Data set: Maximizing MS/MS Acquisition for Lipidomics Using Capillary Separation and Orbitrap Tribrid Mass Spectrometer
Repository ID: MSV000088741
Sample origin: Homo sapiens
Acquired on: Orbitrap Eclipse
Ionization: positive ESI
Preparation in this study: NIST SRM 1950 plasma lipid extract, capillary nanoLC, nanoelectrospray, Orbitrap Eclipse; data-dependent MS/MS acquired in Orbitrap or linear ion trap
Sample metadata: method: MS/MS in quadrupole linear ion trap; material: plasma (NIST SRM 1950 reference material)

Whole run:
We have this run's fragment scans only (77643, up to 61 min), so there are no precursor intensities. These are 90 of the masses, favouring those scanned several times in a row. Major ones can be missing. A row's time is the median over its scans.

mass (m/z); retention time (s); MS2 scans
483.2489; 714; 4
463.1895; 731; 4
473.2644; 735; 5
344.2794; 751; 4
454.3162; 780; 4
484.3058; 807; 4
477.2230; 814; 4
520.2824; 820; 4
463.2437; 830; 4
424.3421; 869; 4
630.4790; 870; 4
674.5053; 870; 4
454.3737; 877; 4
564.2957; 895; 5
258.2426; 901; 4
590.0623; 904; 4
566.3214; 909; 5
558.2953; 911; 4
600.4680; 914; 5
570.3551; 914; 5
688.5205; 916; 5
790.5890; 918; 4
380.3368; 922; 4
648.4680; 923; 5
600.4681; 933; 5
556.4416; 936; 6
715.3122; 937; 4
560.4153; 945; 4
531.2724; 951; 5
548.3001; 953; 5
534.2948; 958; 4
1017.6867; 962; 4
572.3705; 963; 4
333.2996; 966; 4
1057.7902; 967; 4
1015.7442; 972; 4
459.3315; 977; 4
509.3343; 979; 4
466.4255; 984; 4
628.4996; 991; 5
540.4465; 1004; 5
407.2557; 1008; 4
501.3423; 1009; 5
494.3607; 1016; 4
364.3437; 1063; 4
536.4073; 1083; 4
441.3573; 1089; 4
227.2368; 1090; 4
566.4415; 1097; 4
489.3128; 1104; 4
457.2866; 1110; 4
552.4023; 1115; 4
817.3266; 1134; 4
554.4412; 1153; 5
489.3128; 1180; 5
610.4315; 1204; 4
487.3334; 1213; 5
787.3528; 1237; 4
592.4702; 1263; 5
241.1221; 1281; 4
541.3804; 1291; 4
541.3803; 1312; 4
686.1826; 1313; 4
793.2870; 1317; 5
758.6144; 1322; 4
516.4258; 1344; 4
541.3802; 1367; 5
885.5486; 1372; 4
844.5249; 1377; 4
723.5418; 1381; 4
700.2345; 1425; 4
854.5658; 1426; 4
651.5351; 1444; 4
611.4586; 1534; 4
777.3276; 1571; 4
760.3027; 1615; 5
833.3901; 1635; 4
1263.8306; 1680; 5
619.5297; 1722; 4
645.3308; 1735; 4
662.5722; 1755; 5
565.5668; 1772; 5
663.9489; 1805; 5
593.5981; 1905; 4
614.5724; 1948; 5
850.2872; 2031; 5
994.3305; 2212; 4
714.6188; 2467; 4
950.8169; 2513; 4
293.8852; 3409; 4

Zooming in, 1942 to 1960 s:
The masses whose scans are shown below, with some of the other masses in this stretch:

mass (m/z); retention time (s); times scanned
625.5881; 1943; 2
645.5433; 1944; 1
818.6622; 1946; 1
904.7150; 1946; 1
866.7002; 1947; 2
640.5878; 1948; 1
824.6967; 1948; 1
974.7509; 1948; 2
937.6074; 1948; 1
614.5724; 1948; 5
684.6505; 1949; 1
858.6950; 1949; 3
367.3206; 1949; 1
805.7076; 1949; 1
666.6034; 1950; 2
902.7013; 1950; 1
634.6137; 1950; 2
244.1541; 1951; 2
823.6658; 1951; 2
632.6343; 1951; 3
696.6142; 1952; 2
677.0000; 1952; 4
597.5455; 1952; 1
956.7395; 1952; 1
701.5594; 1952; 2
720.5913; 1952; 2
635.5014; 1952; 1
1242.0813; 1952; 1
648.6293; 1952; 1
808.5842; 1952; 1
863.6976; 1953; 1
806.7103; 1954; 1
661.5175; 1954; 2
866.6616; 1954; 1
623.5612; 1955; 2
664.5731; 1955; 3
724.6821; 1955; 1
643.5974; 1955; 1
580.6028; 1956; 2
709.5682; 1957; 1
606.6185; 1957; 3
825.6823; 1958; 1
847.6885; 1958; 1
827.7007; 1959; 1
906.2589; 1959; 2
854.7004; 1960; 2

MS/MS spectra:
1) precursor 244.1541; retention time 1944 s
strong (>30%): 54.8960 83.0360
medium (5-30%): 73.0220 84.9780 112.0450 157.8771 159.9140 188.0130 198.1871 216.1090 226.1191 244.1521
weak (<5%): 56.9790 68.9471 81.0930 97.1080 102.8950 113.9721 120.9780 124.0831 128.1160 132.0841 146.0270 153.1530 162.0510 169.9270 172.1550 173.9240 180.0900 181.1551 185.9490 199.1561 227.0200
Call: Best ion formula, uncertain: C12H22NO4+. Estimated probability 0.85.
Annotated peaks: 244.1521 C12H22NO4+ precursor; 226.1191 C12H18O4+•

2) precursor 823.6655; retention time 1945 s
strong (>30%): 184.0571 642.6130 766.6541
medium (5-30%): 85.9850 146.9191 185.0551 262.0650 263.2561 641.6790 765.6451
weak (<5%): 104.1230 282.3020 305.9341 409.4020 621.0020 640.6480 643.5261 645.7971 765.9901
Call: Ion formula C46H93N2NaO6P+; adduct and structure open. This scan alone may not settle the call.

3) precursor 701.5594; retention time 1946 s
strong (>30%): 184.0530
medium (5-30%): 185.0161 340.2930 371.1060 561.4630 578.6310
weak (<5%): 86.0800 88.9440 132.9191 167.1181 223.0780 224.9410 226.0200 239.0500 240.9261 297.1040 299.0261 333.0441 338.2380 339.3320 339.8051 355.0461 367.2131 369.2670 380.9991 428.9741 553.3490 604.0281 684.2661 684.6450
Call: Best ion formula, uncertain: C39H78N2O6P+. This scan alone may not settle the call.

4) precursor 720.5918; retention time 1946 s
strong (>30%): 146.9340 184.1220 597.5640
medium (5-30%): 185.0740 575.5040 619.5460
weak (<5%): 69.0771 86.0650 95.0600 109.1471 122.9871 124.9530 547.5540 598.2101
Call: Best ion formula, uncertain: C40H83NO7P+. This scan alone may not settle the call. Some main peaks are unassigned, so the spectrum may be mixed.

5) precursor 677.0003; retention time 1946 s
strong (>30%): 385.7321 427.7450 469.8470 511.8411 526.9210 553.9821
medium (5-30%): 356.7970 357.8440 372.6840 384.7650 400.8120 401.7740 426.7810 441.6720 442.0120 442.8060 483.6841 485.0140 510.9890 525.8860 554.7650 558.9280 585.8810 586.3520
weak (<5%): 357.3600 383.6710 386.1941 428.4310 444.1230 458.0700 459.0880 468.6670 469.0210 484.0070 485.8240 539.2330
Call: Likely inorganic or metal-containing ion. Estimated probability 0.65.

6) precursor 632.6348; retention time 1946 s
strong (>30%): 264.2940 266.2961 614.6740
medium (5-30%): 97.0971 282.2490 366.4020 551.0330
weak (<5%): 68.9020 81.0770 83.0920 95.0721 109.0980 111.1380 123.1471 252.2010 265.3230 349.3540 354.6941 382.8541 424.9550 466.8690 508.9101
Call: Ion formula C42H82NO2+; adduct and structure open. This scan alone may not settle the call.

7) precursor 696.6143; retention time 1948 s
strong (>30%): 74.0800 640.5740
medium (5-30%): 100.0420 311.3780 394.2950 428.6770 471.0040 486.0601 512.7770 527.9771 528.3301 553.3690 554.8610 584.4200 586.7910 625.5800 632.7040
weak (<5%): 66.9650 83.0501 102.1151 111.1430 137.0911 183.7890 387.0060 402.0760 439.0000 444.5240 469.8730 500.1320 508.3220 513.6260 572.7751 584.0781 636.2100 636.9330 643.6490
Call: Best ion formula, uncertain: C42H82NO6+. This scan alone may not settle the call. Some main peaks are unassigned, so the spectrum may be mixed.

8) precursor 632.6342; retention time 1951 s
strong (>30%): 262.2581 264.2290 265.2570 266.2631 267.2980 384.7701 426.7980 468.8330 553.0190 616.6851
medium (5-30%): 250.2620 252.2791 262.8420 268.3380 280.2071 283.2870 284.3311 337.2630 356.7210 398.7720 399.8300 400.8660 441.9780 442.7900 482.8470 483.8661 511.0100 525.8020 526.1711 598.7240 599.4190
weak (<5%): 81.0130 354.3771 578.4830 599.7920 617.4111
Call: Ion formula C42H82NO2+; adduct and structure open. This scan alone may not settle the call. Some main peaks are unassigned, so the spectrum may be mixed.

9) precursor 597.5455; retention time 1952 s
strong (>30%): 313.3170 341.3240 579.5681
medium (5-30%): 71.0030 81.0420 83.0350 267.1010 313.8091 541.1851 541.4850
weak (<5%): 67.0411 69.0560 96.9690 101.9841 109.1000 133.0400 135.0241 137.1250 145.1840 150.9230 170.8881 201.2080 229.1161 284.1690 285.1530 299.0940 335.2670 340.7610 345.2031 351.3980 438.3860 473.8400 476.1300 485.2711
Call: Best ion formula, uncertain: C37H73O5+. This scan alone may not settle the call.

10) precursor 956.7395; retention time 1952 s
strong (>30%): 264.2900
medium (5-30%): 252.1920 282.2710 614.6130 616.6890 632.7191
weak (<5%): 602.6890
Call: Best ion formula, uncertain: C54H102NO12+. This scan alone may not settle the call. Some main peaks are unassigned, so the spectrum may be mixed.

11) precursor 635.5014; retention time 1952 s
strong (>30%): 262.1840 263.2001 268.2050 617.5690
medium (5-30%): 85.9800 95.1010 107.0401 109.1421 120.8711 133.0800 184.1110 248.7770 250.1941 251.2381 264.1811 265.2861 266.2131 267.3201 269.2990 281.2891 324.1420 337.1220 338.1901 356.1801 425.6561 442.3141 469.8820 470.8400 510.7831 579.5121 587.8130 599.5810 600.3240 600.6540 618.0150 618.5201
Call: Best ion formula, uncertain: C37H72KO5+. Another ion of the same compound would help confirm this.

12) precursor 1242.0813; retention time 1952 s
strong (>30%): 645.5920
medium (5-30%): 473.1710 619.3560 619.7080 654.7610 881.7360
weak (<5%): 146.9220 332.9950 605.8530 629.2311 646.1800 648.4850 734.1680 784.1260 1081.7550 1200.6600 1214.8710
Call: Best ion formula, uncertain: C78H145O10+. Another ion of the same compound would help confirm this. Some main peaks are unassigned, so the spectrum may be mixed.

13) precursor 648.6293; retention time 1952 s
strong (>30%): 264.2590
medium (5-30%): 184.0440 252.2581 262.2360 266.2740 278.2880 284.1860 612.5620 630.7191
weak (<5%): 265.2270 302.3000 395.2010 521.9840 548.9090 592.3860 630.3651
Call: Best ion formula, uncertain: C42H82NO3+. Some main peaks are unassigned, so the spectrum may be mixed.

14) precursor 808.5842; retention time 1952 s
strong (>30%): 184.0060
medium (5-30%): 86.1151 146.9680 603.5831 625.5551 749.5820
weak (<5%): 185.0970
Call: Best ion formula, uncertain: C46H83NO8P+. Estimated probability 0.52.
Annotated peaks: 749.5820 C45H82O6P+; 625.5551 C42H73O3+

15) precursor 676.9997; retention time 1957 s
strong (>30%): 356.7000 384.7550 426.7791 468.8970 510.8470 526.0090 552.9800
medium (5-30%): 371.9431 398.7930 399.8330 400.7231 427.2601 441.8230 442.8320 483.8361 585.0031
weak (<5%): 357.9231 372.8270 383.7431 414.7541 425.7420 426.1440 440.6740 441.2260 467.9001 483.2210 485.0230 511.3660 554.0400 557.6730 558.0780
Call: Likely inorganic or metal-containing ion. Estimated probability 0.65.

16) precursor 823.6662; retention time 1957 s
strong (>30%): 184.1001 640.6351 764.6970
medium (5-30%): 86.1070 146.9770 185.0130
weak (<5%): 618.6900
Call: Likely the lipid SM 41:1;O2 (C46H93N2O6P, [M+Na]+). This scan alone may not settle the call. Estimated probability 0.84.

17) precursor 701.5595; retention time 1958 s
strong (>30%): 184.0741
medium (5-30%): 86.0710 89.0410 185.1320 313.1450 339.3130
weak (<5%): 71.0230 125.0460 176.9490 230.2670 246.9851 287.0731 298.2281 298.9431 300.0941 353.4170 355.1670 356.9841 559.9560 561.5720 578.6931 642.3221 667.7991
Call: SM 34:2;O2, C39H77N2O6P, [M+H]+; sphingomyelin by its class-specific fragments.
Annotated peaks: 561.5720 C37H73N2O+; 185.1320 C14H17+

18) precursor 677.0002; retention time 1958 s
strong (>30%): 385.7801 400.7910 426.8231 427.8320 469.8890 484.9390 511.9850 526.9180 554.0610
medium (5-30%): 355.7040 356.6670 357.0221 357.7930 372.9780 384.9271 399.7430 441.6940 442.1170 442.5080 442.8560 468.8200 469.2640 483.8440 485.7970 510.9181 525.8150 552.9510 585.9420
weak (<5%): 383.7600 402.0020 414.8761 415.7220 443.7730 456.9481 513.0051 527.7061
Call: Likely inorganic or metal-containing ion. Estimated probability 0.65.

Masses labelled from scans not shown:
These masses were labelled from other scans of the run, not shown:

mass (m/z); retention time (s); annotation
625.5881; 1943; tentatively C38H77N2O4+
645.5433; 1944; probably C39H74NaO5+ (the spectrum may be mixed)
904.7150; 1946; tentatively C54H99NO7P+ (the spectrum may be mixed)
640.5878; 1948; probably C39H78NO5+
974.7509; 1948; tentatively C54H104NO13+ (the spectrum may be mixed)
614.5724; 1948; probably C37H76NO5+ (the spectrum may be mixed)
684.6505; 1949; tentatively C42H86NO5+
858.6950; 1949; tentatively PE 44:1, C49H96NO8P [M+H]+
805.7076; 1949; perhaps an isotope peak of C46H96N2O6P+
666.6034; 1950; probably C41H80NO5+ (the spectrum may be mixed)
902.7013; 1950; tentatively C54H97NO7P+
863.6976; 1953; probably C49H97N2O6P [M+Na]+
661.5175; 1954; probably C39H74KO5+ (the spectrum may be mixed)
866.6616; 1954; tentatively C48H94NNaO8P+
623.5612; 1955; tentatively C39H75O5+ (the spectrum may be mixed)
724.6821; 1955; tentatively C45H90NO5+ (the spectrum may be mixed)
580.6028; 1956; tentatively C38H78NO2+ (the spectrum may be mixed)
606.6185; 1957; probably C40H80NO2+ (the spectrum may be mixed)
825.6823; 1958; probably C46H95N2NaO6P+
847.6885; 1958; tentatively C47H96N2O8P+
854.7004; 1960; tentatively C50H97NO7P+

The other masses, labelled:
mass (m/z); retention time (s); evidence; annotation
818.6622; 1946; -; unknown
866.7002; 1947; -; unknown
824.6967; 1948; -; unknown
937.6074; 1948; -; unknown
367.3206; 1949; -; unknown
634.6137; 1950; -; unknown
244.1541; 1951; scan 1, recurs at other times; tentatively C12H22NO4+ (perhaps background, or a peak's tail)
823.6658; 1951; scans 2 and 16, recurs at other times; likely SM 41:1;O2, C46H93N2O6P [M+Na]+ (perhaps background, or a peak's tail)
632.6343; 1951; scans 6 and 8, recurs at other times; probably C42H82NO2+ (perhaps background, or a peak's tail)
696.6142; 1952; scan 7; tentatively C42H82NO6+ (the spectrum may be mixed)
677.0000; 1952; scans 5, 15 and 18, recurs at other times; probably an inorganic or metal-containing ion (perhaps background, or a peak's tail)
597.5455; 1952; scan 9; tentatively C37H73O5+
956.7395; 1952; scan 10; tentatively C54H102NO12+ (the spectrum may be mixed)
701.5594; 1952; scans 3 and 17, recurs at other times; SM 34:2;O2, C39H77N2O6P [M+H]+ (perhaps background, or a peak's tail)
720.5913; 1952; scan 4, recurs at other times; tentatively C40H83NO7P+ (the spectrum may be mixed) (perhaps background, or a peak's tail)
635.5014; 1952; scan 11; tentatively C37H72KO5+
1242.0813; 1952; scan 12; tentatively C78H145O10+ (the spectrum may be mixed)
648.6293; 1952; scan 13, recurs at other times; tentatively C42H82NO3+ (the spectrum may be mixed) (perhaps background, or a peak's tail)
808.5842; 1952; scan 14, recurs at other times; tentatively C46H83NO8P+ (perhaps background, or a peak's tail)
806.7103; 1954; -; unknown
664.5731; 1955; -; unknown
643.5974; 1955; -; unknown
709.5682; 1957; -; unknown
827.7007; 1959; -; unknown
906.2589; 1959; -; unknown